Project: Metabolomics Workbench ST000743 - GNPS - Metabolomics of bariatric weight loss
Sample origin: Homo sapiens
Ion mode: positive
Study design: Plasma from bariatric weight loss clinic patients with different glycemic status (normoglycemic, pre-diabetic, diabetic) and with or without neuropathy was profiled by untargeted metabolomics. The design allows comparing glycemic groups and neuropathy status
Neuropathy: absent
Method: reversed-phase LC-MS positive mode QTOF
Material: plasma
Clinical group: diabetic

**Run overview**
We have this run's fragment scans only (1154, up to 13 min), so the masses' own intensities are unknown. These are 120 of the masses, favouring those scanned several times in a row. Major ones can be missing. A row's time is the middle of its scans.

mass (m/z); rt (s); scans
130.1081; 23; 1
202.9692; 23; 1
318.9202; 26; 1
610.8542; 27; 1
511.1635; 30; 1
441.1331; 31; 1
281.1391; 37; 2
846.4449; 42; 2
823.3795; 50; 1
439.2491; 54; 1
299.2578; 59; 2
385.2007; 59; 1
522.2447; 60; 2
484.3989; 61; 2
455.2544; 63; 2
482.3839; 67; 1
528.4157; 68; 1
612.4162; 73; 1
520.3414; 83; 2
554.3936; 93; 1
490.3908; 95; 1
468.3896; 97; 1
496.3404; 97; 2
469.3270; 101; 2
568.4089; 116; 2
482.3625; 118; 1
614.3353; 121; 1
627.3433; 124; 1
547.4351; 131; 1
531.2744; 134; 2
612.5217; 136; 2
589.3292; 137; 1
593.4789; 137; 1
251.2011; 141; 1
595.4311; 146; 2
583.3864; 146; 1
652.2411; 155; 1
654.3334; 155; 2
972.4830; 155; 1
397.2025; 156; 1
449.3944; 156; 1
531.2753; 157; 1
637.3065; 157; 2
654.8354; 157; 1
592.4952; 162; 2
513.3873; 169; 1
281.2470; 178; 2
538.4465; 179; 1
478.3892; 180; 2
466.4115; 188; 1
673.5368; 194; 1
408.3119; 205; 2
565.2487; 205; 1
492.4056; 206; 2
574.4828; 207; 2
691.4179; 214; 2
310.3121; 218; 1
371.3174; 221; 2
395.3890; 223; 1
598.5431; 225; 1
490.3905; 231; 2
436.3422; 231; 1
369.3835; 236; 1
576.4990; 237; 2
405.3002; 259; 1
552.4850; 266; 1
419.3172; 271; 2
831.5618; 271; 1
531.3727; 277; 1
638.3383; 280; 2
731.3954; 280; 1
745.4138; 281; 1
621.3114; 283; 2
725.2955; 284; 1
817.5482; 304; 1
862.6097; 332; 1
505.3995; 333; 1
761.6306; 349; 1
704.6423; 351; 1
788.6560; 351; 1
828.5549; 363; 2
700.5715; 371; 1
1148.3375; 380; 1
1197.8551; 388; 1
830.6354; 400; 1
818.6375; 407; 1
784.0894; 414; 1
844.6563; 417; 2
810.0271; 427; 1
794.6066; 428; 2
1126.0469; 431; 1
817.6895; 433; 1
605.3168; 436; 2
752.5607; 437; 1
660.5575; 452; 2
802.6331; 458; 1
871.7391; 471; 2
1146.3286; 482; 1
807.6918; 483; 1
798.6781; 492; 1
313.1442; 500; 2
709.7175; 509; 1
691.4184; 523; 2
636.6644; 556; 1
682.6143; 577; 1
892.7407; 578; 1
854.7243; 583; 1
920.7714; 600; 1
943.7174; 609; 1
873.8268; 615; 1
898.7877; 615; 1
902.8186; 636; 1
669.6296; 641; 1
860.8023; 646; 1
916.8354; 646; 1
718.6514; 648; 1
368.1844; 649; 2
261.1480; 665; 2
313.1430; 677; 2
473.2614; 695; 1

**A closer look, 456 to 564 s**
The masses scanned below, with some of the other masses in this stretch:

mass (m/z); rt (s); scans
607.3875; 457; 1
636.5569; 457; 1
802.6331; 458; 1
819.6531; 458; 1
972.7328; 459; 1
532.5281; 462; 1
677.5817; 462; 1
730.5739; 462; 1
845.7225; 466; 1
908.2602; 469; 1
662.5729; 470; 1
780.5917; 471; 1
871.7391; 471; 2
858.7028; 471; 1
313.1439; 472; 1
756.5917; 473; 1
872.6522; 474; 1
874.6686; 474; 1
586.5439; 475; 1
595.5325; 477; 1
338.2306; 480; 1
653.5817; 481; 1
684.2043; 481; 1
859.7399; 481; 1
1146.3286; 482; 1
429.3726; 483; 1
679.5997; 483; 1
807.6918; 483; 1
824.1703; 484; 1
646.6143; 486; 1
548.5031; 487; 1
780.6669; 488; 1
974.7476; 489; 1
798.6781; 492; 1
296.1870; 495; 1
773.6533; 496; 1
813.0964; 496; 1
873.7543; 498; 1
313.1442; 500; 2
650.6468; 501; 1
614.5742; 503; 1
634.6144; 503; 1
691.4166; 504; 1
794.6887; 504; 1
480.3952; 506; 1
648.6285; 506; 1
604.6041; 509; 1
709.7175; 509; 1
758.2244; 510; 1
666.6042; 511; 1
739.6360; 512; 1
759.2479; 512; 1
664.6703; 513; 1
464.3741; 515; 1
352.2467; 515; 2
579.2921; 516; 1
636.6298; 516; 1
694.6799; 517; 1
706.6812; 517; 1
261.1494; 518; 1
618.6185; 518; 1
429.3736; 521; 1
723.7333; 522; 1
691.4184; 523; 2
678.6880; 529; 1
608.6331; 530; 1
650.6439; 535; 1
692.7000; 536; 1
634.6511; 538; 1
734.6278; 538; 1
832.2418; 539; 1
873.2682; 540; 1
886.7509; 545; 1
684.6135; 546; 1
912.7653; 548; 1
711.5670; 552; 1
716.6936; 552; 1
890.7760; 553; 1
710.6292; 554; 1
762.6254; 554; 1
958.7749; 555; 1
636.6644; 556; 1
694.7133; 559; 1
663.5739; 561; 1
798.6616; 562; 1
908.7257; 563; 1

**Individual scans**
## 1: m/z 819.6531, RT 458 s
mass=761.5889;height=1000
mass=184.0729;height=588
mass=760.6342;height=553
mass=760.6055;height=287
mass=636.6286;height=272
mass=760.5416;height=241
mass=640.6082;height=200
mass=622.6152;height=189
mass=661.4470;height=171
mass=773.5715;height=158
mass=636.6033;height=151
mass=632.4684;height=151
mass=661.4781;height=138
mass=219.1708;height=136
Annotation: Best ion formula, uncertain: C45H92N2O8P+. This ion alone may not settle the call. (p = 0.55).
Assigned peaks:
184.0729: C5H15NO4P+
219.1708: C10H23N2O3+
622.6152: C40H80NO3+
632.4684: C34H67NO7P+
636.6286: C41H82NO3+
661.4781: C36H70O8P+

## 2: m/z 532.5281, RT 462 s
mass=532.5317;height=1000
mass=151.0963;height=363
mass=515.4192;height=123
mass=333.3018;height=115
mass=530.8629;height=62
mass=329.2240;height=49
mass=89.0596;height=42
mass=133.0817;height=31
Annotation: C32H70NO4+; most likely C32H66O4 as [M+NH4]+. No structure assigned. (p = 0.72).
Ranked candidates for C32H66O4 [M+NH4]+:
2-[2-(2-hexacosoxyethoxy)ethoxy]ethanol, CCCCCCCCCCCCCCCCCCCCCCCCCCOCCOCCOCCO 0.37
1-[2-[2-(2-tridecoxyethoxy)ethoxy]ethoxy]tridecane, CCCCCCCCCCCCCOCCOCCOCCOCCCCCCCCCCCCC 0.12
not listed 0.51
Assigned peaks:
151.0963: C6H15O4+
333.3018: C19H41O4+
532.5317: C32H70NO4+ precursor

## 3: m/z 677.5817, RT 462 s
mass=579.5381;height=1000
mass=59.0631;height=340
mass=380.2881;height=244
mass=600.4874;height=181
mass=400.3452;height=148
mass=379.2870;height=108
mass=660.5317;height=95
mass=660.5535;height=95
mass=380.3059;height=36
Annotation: Best ion formula, uncertain: C41H77N2O5+. This ion alone may not settle the call. (p = 0.72).
Assigned peaks:
379.2870: C23H39O4+
400.3452: C26H44N2O+•
660.5535: C41H74NO5+ (NH3 lost)

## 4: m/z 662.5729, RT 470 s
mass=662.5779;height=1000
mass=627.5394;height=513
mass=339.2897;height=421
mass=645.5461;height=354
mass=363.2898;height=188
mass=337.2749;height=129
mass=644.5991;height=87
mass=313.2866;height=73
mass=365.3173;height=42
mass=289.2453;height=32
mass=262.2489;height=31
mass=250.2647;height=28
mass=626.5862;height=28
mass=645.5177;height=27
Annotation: [M+NH4]+ of DG 18:1_20:3, C41H72O5 (rule-based lipid annotation).
Assigned peaks:
337.2749: C21H37O3+
339.2897: C21H39O3+
363.2898: C23H39O3+
645.5461: C41H73O5+ (NH3 lost)
662.5779: C41H76NO5+ precursor

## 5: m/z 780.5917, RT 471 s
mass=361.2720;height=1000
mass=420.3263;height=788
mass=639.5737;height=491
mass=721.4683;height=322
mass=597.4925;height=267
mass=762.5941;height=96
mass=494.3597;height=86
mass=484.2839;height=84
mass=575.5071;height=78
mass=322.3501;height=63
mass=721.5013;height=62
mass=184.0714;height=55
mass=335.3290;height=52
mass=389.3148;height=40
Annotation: Composition C45H83NO7P+; not identified further. (p = 1.00). Class: Glycerophospholipids.
Assigned peaks:
335.3290: C23H43O+
361.2720: C23H37O3+
484.2839: C25H43NO6P+
494.3597: C25H53NO6P+
575.5071: C37H67O4+
639.5737: C43H75O3+

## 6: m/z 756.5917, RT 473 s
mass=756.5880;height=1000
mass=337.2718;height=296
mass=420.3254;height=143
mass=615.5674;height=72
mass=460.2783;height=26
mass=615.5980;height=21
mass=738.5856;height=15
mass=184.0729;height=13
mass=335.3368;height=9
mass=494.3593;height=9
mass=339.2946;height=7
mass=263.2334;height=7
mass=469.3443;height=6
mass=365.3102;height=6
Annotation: C43H83NO7P+; most likely C43H82NO7P as [M+H]+. No structure assigned. (p = 0.99). Class: Glycerophospholipids.
Assigned peaks:
184.0729: C5H15NO4P+
337.2718: C21H37O3+
420.3254: C22H47NO4P+
615.5674: C41H75O3+
756.5880: C43H83NO7P+ precursor

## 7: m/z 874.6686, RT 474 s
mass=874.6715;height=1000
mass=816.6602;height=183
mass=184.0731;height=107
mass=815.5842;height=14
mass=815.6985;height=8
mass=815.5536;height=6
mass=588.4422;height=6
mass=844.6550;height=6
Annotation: ether phosphatidylcholine; PC O-44:7; C52H92NO7P; [M+H]+.
Assigned peaks:
184.0731: C5H15NO4P+
816.6602: C50H91NO5P+ (C2H2O2 lost)
874.6715: C52H93NO7P+ precursor

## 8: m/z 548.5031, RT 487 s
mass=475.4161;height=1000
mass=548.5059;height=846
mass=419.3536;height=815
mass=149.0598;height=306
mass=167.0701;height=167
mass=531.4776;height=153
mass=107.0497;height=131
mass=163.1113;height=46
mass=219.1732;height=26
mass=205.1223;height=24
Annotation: Composition C35H66NO3+; not identified further. (p = 1.00).
Assigned peaks:
107.0497: C7H7O+
149.0598: C9H9O2+
163.1113: C11H15O+
167.0701: C9H11O3+
419.3536: C27H47O3+
475.4161: C31H55O3+ (C4H11N lost)
531.4776: C35H63O3+ (NH3 lost)
548.5059: C35H66NO3+ precursor

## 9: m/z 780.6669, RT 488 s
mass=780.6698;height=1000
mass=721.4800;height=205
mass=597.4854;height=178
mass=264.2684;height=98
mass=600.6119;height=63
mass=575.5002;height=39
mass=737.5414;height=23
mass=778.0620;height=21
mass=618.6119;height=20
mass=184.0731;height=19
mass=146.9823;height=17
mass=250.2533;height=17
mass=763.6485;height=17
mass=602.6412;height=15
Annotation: Best ion formula, uncertain: C47H90NO7+.

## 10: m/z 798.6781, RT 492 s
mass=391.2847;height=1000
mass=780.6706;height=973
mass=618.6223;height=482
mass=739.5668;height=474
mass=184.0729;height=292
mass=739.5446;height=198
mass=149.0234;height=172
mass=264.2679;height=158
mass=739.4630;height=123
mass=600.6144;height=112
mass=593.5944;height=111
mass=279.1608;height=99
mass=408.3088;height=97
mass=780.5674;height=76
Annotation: C47H92NO8+; most likely C47H91NO8 as [M+H]+. No structure assigned. (p = 0.94).
Assigned peaks:
149.0234: C8H5O3+
264.2679: C18H34N+
279.1608: C16H23O4+
391.2847: C24H39O4+
408.3088: C24H42NO4+
618.6223: C41H80NO2+
780.6706: C47H90NO7+ (H2O lost)

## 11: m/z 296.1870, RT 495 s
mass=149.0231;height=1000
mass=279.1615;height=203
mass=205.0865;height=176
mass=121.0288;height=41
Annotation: [M+NH4]+ of C16H22O4; probably Dibutyl phthalate, CCCCOC(=O)c1ccccc1C(=O)OCCCC or a near isomer. (p = 0.90). Class: Benzene and substituted derivatives.
Ranked candidates for C16H22O4 [M+NH4]+:
Dibutyl phthalate, CCCCOC(=O)c1ccccc1C(=O)OCCCC 0.45
Diisobutyl phthalate, CC(C)COC(=O)c1ccccc1C(=O)OCC(C)C 0.03
not listed 0.52
Assigned peaks:
121.0288: C7H5O2+
149.0231: C8H5O3+

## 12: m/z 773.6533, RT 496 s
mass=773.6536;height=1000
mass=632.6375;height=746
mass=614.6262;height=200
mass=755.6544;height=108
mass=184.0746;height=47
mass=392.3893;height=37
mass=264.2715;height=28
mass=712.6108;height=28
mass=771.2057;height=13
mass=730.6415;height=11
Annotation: Composition C44H90N2O6P+; not identified further. (p = 1.00). Class: Organic phosphoric acids and derivatives.
Assigned peaks:
392.3893: C26H50NO+
614.6262: C42H80NO+
773.6536: C44H90N2O6P+ precursor

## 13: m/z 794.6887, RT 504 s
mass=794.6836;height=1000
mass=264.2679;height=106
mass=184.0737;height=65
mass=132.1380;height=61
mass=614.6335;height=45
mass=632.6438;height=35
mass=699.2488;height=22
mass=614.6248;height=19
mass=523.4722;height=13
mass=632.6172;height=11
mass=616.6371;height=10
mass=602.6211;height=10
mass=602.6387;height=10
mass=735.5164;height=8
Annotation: Mass differences fit C6H12O6 to 614.6248. Fragments with one fitting formula: 132.1380 C7H18NO+. No confident formula. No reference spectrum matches.

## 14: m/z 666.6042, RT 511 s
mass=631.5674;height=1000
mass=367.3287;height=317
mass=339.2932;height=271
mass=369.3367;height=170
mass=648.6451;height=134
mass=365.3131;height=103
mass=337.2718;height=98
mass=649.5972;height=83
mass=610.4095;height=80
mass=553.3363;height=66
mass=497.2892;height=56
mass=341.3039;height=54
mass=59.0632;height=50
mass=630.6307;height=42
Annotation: Composition C41H80NO5+; not identified further. (p = 1.00). Class: Glycerolipids.
Assigned peaks:
337.2718: C21H37O3+
339.2932: C24H37N+•
341.3039: C21H41O3+
369.3367: C23H45O3+
631.5674: C41H75O4+ (H2O + NH3 lost)

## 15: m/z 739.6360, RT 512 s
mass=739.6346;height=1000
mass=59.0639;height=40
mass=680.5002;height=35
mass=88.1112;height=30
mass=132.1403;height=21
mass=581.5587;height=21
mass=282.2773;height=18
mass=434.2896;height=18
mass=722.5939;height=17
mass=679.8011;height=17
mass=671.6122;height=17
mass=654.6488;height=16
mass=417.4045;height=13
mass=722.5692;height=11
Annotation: Best ion formula, uncertain: C47H83N2O4+. This ion alone may not settle the call.

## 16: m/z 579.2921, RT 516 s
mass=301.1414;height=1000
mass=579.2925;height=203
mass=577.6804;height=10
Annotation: Best ion formula, uncertain: C32H44NaO8+. This scan alone may not settle the call. (p = 0.78)

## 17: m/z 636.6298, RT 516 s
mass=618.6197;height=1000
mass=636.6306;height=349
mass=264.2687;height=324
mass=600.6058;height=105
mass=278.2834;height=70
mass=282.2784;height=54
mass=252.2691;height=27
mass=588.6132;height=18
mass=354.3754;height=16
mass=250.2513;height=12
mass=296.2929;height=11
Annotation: Fragments are those of a ceramide. Mass fits Cer 18:1;O2/23:0, C41H81NO3, as [M+H]+.
Assigned peaks:
264.2687: C18H34N+
278.2834: C19H36N+
282.2784: C18H36NO+
600.6058: C41H78NO+ (2 H2O lost)
618.6197: C41H80NO2+ (H2O lost)
636.6306: C41H82NO3+ precursor

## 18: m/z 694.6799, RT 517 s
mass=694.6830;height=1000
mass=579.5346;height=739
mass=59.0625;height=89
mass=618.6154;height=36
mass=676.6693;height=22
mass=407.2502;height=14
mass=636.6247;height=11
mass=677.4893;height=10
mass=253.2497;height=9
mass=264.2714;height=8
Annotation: Reads as inorganic or metal-containing ion. (p = 0.80)

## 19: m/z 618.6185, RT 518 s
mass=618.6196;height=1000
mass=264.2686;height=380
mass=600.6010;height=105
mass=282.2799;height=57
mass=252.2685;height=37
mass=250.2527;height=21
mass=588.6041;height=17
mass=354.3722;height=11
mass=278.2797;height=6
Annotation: Elutes with scan 17, and together they fit one molecule, C41H81NO3, as [M+H]+ there and [M+H-H2O]+ here. So this ion is probably C41H80NO2+.
Assigned peaks:
250.2527: C17H32N+
252.2685: C17H34N+
264.2686: C18H34N+
282.2799: C18H36NO+
588.6041: C40H78NO+ (CH2O lost)
618.6196: C41H80NO2+ precursor

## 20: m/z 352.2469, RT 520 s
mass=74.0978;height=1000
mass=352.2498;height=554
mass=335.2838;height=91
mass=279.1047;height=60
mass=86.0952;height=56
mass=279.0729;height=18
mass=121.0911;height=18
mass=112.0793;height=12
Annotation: Best ion formula, uncertain: C20H34NO4+. This scan alone may not settle the call.

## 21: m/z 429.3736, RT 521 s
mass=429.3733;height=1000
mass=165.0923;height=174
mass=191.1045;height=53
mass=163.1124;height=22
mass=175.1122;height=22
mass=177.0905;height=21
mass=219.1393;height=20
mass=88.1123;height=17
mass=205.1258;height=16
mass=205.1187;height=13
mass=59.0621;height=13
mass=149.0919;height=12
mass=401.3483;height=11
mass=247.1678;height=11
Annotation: Composition C29H49O2+; not identified further.

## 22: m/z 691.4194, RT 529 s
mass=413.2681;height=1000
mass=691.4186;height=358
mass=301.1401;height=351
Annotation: Best ion formula, uncertain: C40H60NaO8+. (p = 0.83).
Assigned peaks:
301.1401: C16H22NaO4+
691.4186: C40H60NaO8+ precursor

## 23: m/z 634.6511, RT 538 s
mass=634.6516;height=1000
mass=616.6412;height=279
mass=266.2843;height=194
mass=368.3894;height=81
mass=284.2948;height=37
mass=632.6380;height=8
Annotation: Composition C42H84NO2+; not identified further. (p = 1.00).
Assigned peaks:
266.2843: C18H36N+
284.2948: C18H38NO+
368.3894: C24H50NO+
616.6412: C42H82NO+ (H2O lost)
634.6516: C42H84NO2+ precursor

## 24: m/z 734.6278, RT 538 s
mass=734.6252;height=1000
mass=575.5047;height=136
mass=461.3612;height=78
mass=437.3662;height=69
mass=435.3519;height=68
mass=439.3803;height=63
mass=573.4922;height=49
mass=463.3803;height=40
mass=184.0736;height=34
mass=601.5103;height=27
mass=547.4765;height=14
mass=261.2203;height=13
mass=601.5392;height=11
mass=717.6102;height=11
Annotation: Composition C45H84NO6+; not identified further. (p = 0.98).
Assigned peaks:
261.2203: C18H29O+
439.3803: C27H51O4+
461.3612: C29H49O4+
463.3803: C29H51O4+
575.5047: C37H67O4+
601.5103: C38H67NO4+•
601.5392: C36H73O6+
734.6252: C45H84NO6+ precursor

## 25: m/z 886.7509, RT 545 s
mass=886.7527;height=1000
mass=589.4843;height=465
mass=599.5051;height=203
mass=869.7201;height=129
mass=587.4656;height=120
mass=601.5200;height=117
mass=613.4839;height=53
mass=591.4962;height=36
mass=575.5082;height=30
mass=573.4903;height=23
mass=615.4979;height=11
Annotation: Best ion formula, uncertain: C55H100NO7+.
Assigned peaks:
573.4903: C37H65O4+
587.4656: C37H63O5+
589.4843: C37H65O5+
591.4962: C37H67O5+
599.5051: C39H67O4+
601.5200: C39H69O4+
613.4839: C39H65O5+
869.7201: C55H97O7+ (NH3 lost)
886.7527: C55H100NO7+ precursor

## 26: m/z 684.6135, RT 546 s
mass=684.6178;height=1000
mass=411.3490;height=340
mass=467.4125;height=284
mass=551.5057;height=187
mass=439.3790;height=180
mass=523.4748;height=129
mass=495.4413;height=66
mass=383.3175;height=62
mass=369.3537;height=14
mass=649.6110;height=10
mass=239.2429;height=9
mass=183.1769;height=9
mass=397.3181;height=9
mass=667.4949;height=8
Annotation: Composition C41H82NO6+; not identified further. (p = 1.00). Class: Glycerolipids.
Assigned peaks:
369.3537: C27H45+
383.3175: C23H43O4+
411.3490: C25H47O4+
439.3790: C27H51O4+
467.4125: C29H55O4+
495.4413: C31H59O4+
523.4748: C33H63O4+
684.6178: C41H82NO6+ precursor

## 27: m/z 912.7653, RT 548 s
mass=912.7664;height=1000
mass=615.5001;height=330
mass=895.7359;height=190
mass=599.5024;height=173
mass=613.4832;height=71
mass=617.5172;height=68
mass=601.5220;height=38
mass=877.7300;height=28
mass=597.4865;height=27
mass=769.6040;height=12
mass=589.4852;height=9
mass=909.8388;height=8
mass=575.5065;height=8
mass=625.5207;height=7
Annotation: Best ion formula, uncertain: C57H102NO7+.
Assigned peaks:
597.4865: C39H65O4+
599.5024: C39H67O4+
601.5220: C39H69O4+
613.4832: C39H65O5+
615.5001: C39H67O5+
617.5172: C39H69O5+
877.7300: C57H97O6+ (H2O + NH3 lost)
895.7359: C57H99O7+ (NH3 lost)
912.7664: C57H102NO7+ precursor

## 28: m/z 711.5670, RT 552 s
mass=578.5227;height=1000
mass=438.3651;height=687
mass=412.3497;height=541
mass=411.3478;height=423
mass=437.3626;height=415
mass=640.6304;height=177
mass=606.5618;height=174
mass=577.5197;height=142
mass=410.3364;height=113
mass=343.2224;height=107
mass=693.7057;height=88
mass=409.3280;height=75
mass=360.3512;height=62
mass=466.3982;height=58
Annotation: Best ion formula, uncertain: C47H76NaO3+. This ion alone may not settle the call.

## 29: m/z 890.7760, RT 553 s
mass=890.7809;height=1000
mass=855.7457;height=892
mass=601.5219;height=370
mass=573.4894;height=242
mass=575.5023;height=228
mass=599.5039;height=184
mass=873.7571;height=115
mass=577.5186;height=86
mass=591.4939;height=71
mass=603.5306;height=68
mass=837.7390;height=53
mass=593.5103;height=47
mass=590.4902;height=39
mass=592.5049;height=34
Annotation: Best ion formula, uncertain: C55H104NO7+.
Assigned peaks:
573.4894: C37H65O4+
575.5023: C37H67O4+
577.5186: C37H69O4+
593.5103: C37H69O5+
601.5219: C39H69O4+
603.5306: C39H71O4+
855.7457: C55H99O6+ (H2O + NH3 lost)
873.7571: C55H101O7+ (NH3 lost)
890.7809: C55H104NO7+ precursor

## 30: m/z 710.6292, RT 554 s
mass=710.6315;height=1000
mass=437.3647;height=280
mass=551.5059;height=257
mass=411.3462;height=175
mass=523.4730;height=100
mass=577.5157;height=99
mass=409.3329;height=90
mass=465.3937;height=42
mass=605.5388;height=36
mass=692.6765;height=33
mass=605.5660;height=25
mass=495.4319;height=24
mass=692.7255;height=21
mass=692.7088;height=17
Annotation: Level 3: TG 40:1 | C43H80O6 | [M+NH4]+.
Assigned peaks:
409.3329: C25H45O4+
411.3462: C25H47O4+
437.3647: C27H49O4+
465.3937: C29H53O4+
523.4730: C33H63O4+
551.5059: C35H67O4+
577.5157: C37H69O4+
605.5388: C38H71NO4+•
710.6315: C43H84NO6+ precursor

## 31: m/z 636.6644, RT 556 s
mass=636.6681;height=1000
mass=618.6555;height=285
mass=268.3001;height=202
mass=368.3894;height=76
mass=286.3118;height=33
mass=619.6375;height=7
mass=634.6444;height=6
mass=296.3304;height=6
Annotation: Composition C42H86NO2+; not identified further. (p = 1.00).
Assigned peaks:
268.3001: C18H38N+
286.3118: C18H40NO+
368.3894: C24H50NO+
618.6555: C42H84NO+ (H2O lost)
636.6681: C42H86NO2+ precursor

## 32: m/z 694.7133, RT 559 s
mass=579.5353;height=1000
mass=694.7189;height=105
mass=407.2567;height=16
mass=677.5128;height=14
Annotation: Reads as inorganic or metal-containing ion. (p = 0.80)

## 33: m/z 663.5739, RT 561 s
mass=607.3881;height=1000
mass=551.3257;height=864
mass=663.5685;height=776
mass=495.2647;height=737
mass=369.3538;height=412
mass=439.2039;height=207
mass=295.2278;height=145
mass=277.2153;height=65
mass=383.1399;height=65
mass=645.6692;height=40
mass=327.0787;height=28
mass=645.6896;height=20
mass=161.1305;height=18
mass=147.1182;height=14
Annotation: C45H75O3+; most likely C45H74O3 as [M+H]+. No structure assigned.

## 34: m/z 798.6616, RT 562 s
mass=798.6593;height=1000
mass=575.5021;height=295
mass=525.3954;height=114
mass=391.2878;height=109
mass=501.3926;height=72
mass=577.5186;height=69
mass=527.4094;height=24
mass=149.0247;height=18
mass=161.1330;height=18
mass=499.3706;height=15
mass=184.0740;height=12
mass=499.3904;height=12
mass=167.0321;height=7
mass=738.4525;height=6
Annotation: Best ion formula, uncertain: C50H88NO6+. (p = 0.89).
Assigned peaks:
161.1330: C12H17+
391.2878: C27H37NO+•
501.3926: C32H53O4+
525.3954: C34H53O4+
527.4094: C34H55O4+
575.5021: C37H67O4+
577.5186: C37H69O4+
798.6593: C50H88NO6+ precursor

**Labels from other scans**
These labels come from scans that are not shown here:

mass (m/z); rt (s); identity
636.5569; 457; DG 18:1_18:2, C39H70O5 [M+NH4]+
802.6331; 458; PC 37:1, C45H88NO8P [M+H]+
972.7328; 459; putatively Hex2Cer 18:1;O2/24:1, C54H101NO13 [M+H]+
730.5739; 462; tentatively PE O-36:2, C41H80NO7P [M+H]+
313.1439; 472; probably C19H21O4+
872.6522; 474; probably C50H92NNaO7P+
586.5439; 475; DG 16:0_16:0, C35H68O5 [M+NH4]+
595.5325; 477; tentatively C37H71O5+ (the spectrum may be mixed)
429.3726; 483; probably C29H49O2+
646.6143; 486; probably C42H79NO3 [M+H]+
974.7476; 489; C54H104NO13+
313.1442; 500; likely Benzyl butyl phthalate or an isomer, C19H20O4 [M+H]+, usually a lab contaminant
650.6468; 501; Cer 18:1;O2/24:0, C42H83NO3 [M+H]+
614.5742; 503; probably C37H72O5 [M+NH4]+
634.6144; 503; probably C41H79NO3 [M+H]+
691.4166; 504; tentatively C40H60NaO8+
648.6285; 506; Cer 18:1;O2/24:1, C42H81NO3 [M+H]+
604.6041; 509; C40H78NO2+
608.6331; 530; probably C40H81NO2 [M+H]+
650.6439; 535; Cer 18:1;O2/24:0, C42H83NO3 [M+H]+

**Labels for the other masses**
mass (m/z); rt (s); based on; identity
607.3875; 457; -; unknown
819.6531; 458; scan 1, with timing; probably [M+NH4]+ of the molecule that gives 802.6331 (PC 37:1)
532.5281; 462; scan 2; probably C32H66O4 [M+NH4]+
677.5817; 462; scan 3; tentatively C41H77N2O5+
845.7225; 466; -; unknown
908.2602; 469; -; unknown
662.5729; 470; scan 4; DG 18:1_20:3, C41H72O5 [M+NH4]+
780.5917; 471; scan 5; C45H83NO7P+
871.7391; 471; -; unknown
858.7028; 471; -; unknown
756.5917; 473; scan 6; probably C43H82NO7P [M+H]+
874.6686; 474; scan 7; PC O-44:7, C52H92NO7P [M+H]+
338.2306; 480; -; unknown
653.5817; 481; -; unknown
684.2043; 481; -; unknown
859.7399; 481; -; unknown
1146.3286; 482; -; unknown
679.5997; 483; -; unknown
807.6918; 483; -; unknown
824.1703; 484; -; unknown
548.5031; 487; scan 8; C35H66NO3+
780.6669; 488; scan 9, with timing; probably [M+H-H2O]+ of the molecule that gives 798.6781 (C47H91NO8)
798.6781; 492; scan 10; probably C47H91NO8 [M+H]+
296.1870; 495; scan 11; likely Dibutyl phthalate or an isomer, C16H22O4 [M+NH4]+, usually a lab contaminant
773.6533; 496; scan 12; C44H90N2O6P+
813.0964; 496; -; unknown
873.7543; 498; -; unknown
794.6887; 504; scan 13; unknown
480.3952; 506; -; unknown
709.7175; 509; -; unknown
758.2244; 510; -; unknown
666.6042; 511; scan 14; C41H80NO5+
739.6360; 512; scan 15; tentatively C47H83N2O4+
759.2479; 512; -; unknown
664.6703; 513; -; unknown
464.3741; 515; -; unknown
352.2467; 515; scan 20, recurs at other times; tentatively C20H34NO4+ (perhaps background, or a peak's tail)
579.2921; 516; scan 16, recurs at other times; tentatively C32H44NaO8+ (perhaps background, or a peak's tail)
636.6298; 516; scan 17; Cer 18:1;O2/23:0, C41H81NO3 [M+H]+
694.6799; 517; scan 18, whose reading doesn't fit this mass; unknown
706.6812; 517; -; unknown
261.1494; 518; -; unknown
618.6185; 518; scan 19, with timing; probably [M+H-H2O]+ of the molecule that gives 636.6298 (Cer 18:1;O2/23:0)
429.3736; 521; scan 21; probably C29H49O2+
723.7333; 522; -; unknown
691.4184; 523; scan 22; tentatively C40H60NaO8+
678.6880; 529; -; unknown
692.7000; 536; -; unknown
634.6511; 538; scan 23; C42H84NO2+
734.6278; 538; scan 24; C45H84NO6+
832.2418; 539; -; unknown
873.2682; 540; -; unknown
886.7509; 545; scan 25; tentatively C55H100NO7+
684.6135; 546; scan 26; C41H82NO6+
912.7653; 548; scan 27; tentatively C57H102NO7+
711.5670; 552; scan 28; tentatively C47H76NaO3+
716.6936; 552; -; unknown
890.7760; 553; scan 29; tentatively C55H104NO7+
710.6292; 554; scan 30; TG 40:1, C43H80O6 [M+NH4]+
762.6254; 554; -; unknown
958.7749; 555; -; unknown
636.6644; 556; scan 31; C42H86NO2+
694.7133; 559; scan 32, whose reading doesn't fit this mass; unknown
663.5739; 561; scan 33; probably C45H74O3 [M+H]+
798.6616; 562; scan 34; tentatively C50H88NO6+
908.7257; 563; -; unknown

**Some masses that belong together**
- At 458 s, 2 masses probably come from one molecule, PC 37:1 (C45H88NO8P): 802.6331 [M+H]+ and 819.6531 [M+NH4]+.
- At 492 s, 2 masses probably come from one molecule, C47H91NO8: 798.6781 [M+H]+ and 780.6669 [M+H-H2O]+.
- At 516 s, 2 masses probably come from one molecule, Cer 18:1;O2/23:0 (C41H81NO3): 636.6298 [M+H]+ and 618.6185 [M+H-H2O]+.